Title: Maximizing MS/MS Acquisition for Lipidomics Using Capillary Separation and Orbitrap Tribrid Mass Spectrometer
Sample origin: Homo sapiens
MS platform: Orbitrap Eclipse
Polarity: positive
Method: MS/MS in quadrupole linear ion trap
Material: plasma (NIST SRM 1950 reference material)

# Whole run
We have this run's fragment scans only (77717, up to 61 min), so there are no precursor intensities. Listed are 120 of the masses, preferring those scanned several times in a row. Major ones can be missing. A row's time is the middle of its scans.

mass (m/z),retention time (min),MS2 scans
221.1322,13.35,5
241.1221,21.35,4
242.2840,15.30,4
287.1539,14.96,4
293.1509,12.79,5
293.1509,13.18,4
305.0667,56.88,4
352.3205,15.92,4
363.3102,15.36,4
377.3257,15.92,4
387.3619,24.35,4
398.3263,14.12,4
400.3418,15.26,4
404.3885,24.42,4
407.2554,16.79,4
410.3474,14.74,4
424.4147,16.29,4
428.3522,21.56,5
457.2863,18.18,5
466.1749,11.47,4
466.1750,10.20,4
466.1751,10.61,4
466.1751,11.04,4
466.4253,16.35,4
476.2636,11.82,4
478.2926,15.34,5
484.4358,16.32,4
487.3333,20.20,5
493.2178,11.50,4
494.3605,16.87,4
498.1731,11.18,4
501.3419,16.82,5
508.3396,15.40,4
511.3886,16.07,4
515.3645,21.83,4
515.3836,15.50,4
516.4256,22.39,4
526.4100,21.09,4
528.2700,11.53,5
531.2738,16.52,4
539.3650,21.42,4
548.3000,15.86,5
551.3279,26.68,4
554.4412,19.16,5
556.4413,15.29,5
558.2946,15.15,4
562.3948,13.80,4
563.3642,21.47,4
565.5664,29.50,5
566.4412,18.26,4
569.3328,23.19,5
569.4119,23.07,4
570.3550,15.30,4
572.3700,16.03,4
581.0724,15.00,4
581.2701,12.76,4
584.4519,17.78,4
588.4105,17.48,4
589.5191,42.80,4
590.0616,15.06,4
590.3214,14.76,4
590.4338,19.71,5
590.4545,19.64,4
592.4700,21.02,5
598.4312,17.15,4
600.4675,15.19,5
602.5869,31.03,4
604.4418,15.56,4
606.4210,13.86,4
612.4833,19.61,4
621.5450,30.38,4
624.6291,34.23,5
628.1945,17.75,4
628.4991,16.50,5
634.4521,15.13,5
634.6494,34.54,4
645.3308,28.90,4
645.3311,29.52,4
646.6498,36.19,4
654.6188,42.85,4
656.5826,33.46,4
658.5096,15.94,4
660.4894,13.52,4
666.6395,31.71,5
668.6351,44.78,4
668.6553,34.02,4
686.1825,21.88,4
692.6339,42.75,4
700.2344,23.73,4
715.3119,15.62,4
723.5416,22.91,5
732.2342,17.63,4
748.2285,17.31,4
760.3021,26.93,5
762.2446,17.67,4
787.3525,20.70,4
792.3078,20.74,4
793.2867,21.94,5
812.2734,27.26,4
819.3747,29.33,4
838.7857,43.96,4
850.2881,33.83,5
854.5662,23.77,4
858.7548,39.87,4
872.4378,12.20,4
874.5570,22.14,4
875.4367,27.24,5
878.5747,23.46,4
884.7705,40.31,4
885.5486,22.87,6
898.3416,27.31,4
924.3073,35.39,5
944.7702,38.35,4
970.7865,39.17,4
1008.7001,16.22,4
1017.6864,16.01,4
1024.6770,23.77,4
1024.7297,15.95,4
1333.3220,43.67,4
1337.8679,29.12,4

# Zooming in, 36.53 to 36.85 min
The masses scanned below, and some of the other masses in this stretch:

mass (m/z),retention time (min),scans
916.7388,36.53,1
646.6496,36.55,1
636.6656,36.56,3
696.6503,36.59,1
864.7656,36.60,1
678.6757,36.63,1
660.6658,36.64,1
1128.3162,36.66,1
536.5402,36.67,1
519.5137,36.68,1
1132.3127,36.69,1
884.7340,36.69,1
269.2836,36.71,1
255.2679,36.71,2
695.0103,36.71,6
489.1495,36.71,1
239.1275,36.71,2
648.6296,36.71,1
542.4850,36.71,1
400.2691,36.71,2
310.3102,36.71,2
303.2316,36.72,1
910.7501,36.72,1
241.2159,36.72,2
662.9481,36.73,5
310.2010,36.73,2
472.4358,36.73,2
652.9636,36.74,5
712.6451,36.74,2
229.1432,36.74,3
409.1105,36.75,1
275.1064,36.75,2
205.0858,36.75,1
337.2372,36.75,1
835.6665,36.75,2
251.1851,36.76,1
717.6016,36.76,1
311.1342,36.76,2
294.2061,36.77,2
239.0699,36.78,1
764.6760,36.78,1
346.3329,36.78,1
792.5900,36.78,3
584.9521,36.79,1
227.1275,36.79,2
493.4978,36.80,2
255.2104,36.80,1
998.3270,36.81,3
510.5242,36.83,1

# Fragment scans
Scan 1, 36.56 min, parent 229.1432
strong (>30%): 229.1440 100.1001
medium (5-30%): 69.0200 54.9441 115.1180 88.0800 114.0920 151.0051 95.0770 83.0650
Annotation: Mass differences fit C5H7NO3 to 100.1001.

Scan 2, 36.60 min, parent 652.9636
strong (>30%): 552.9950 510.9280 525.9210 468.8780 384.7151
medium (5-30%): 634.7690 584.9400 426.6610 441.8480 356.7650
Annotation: Likely inorganic or metal-containing ion. Confidence 0.65.

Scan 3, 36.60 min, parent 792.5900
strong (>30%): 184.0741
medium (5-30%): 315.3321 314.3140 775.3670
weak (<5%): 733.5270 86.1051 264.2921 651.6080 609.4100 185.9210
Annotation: ether phosphatidylcholine; PC O-38:6; C46H82NO7P; [M+H]+.

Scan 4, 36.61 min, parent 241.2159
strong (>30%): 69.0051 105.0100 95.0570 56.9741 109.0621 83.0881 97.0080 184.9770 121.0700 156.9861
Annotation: Not annotated.

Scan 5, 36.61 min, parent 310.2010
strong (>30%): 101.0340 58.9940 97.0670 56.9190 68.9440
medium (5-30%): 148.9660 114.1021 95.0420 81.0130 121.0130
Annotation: Ion formula probably C17H28NO4+. A better scan would help confirm this. Much of the strong signal is not assigned to this ion.

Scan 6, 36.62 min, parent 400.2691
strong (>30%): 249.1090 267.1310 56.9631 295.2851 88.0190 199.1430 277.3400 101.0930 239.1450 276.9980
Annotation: Ion formula probably C21H38NO6+. Much of the strong signal is not assigned to this ion.

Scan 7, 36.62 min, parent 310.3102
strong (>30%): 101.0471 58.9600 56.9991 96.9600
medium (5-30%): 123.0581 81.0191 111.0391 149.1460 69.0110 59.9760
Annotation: Not annotated.

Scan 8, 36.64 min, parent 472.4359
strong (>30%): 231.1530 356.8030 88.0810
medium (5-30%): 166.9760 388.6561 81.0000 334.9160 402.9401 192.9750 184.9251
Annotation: Ion formula probably C28H58NO4+. Much of the strong signal is not assigned to this ion.

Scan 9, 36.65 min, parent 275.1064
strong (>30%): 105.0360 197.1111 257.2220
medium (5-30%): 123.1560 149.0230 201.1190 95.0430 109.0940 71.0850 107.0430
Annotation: Mass differences fit C6H12O6 to 95.0430.

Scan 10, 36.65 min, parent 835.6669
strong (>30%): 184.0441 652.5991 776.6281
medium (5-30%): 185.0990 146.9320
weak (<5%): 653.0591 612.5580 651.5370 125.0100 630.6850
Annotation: Ion formula probably C47H93N2NaO6P+.

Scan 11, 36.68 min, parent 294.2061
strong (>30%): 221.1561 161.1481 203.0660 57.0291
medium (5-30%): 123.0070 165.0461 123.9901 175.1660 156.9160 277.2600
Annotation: Ion formula probably C17H28NO3+. Much of the strong signal is not assigned to this ion.

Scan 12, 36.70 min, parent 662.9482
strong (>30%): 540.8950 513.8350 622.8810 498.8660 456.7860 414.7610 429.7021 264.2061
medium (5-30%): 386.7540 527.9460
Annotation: Likely inorganic or metal-containing ion. Confidence 0.65.

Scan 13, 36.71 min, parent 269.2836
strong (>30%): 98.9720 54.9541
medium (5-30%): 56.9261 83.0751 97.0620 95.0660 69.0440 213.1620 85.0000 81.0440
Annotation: Unknown.

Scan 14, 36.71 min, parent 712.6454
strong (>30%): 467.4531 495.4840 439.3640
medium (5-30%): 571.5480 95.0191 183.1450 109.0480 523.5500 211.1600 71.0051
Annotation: Ion formula probably C43H86NO6+.

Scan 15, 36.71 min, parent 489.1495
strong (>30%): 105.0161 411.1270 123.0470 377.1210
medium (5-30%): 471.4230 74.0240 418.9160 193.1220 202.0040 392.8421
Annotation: Unassigned.

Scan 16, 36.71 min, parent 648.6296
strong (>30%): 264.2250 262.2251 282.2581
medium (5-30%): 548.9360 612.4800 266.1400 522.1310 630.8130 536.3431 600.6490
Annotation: Ion formula probably C42H82NO3+. Much of the strong signal is not assigned to this ion.

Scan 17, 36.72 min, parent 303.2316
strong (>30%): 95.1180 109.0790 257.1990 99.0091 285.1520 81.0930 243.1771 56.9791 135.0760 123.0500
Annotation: Ion formula probably C20H31O2+. Much of the strong signal is not assigned to this ion.

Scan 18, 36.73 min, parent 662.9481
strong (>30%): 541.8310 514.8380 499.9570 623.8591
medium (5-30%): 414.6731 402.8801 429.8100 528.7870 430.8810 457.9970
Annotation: Likely inorganic or metal-containing ion. Confidence 0.65.

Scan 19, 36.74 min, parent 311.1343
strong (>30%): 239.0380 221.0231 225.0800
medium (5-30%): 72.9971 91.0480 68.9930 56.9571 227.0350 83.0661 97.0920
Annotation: Likely siloxane background ion. A better scan would help confirm this. Confidence 0.93.

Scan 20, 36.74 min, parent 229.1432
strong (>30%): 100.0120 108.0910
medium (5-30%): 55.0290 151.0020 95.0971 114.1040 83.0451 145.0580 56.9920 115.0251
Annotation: Not annotated.

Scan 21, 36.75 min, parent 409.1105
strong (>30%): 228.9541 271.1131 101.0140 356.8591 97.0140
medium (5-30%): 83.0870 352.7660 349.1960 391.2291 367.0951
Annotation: Not annotated.

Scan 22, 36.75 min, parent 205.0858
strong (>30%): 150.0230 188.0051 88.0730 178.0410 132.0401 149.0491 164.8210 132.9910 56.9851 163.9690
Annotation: Ion formula probably C12H13O3+. A better scan would help confirm this. Much of the strong signal is not assigned to this ion.

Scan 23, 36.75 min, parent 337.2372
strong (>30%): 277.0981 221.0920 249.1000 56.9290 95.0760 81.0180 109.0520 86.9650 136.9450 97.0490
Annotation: Ion formula probably C20H33O4+. Much of the strong signal is not assigned to this ion.

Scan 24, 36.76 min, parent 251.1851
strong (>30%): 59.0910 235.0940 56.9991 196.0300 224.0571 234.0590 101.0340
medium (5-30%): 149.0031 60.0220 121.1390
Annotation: Unknown.

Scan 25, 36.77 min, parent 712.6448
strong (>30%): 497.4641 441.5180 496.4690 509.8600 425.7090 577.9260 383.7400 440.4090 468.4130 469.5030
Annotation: Ion formula probably C43H86NO6+. Much of the strong signal is not assigned to this ion.

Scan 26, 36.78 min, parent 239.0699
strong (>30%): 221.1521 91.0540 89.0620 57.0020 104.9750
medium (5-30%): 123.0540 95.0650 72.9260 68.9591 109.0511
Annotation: No confident match or formula.

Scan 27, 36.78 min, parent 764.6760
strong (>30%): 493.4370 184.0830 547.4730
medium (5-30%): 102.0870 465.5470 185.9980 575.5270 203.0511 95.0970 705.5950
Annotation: Ion formula probably C47H90NO6+.

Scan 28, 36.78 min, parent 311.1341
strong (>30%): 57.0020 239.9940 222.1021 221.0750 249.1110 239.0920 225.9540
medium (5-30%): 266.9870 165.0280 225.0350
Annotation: Likely siloxane background ion. A better scan would help confirm this. Confidence 0.93.

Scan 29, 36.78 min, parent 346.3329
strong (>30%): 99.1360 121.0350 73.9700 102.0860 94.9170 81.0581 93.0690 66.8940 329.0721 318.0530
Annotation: No confident match or formula.

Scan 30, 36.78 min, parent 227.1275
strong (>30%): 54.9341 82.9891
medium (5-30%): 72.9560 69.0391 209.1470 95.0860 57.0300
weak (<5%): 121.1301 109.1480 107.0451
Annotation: Ion formula probably C12H19O4+. A better scan would help confirm this. Much of the strong signal is not assigned to this ion.

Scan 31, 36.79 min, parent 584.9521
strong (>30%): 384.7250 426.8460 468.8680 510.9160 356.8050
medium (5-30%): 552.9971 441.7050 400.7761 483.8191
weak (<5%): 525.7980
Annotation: Likely inorganic or metal-containing ion. Confidence 0.65.

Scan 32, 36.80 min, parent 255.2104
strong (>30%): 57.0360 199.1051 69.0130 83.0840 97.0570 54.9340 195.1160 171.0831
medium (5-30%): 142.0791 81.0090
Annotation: Not annotated.

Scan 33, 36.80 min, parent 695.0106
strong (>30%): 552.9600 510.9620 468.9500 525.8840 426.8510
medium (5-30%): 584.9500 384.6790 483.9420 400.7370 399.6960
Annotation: Likely inorganic or metal-containing ion. Confidence 0.65.

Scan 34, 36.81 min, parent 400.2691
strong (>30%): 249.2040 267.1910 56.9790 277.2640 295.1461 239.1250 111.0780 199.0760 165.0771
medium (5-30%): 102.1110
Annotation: Ion formula probably C21H38NO6+. Much of the strong signal is not assigned to this ion.

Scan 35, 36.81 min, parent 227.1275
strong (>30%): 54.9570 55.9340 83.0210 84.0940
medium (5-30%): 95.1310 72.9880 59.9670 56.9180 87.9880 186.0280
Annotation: Ion formula C12H19O4+; adduct and structure open. A better scan would help confirm this. Much of the strong signal is not assigned to this ion.

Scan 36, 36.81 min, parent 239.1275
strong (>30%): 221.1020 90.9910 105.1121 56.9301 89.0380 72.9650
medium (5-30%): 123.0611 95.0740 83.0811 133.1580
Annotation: No annotation.

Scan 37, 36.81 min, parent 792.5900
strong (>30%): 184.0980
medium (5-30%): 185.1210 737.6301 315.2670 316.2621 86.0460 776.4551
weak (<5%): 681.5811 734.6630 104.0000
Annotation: Ion formula probably C46H83NO7P+.

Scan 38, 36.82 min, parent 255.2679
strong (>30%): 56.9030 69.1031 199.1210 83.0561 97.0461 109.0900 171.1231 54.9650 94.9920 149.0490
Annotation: Unknown.

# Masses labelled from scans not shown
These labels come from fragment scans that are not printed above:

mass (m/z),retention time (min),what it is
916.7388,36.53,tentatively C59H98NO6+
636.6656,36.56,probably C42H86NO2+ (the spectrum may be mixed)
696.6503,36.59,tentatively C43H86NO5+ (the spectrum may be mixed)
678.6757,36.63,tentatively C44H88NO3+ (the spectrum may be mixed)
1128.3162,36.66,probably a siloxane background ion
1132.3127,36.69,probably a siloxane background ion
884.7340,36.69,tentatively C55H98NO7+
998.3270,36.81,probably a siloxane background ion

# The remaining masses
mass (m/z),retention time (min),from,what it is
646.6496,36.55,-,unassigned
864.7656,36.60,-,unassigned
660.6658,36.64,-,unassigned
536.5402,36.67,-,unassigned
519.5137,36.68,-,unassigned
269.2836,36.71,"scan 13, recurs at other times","unassigned (perhaps background, or a peak's tail)"
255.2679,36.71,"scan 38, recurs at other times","unassigned (perhaps background, or a peak's tail)"
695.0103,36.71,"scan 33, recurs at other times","probably an inorganic or metal-containing ion (perhaps background, or a peak's tail)"
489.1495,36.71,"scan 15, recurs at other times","unassigned (perhaps background, or a peak's tail)"
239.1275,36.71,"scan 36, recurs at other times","unassigned (perhaps background, or a peak's tail)"
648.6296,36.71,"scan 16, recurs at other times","tentatively C42H82NO3+ (the spectrum may be mixed) (perhaps background, or a peak's tail)"
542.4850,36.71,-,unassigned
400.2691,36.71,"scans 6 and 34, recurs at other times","tentatively C21H38NO6+ (the spectrum may be mixed) (perhaps background, or a peak's tail)"
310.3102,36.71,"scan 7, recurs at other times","unassigned (perhaps background, or a peak's tail)"
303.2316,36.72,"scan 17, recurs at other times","tentatively C20H31O2+ (the spectrum may be mixed) (perhaps background, or a peak's tail)"
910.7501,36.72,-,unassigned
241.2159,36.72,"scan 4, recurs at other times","unassigned (perhaps background, or a peak's tail)"
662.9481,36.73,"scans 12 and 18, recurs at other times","probably an inorganic or metal-containing ion (perhaps background, or a peak's tail)"
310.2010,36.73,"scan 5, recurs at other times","tentatively C17H28NO4+ (the spectrum may be mixed) (perhaps background, or a peak's tail)"
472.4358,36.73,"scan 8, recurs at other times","tentatively C28H58NO4+ (the spectrum may be mixed) (perhaps background, or a peak's tail)"
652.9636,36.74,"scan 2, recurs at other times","probably an inorganic or metal-containing ion (perhaps background, or a peak's tail)"
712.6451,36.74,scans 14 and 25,tentatively C43H86NO6+
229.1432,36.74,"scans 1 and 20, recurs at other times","unassigned (perhaps background, or a peak's tail)"
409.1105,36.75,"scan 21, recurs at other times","unassigned (perhaps background, or a peak's tail)"
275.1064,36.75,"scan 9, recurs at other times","unassigned (perhaps background, or a peak's tail)"
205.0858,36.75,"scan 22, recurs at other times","tentatively C12H13O3+ (the spectrum may be mixed) (perhaps background, or a peak's tail)"
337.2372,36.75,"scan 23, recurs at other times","tentatively C20H33O4+ (the spectrum may be mixed) (perhaps background, or a peak's tail)"
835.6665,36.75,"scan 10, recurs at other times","tentatively C47H93N2NaO6P+ (perhaps background, or a peak's tail)"
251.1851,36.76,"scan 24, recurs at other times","unassigned (perhaps background, or a peak's tail)"
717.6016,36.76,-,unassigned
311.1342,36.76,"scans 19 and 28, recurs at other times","probably a siloxane background ion (perhaps background, or a peak's tail)"
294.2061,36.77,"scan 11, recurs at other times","tentatively C17H28NO3+ (the spectrum may be mixed) (perhaps background, or a peak's tail)"
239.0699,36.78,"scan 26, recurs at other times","unassigned (perhaps background, or a peak's tail)"
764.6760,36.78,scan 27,tentatively C47H90NO6+
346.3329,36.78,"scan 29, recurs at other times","unassigned (perhaps background, or a peak's tail)"
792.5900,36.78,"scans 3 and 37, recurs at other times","PC O-38:6, C46H82NO7P [M+H]+ (perhaps background, or a peak's tail)"
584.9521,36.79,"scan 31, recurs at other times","probably an inorganic or metal-containing ion (perhaps background, or a peak's tail)"
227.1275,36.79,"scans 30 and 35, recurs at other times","tentatively C12H19O4+ (the spectrum may be mixed) (perhaps background, or a peak's tail)"
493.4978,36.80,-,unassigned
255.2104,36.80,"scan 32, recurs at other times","unassigned (perhaps background, or a peak's tail)"
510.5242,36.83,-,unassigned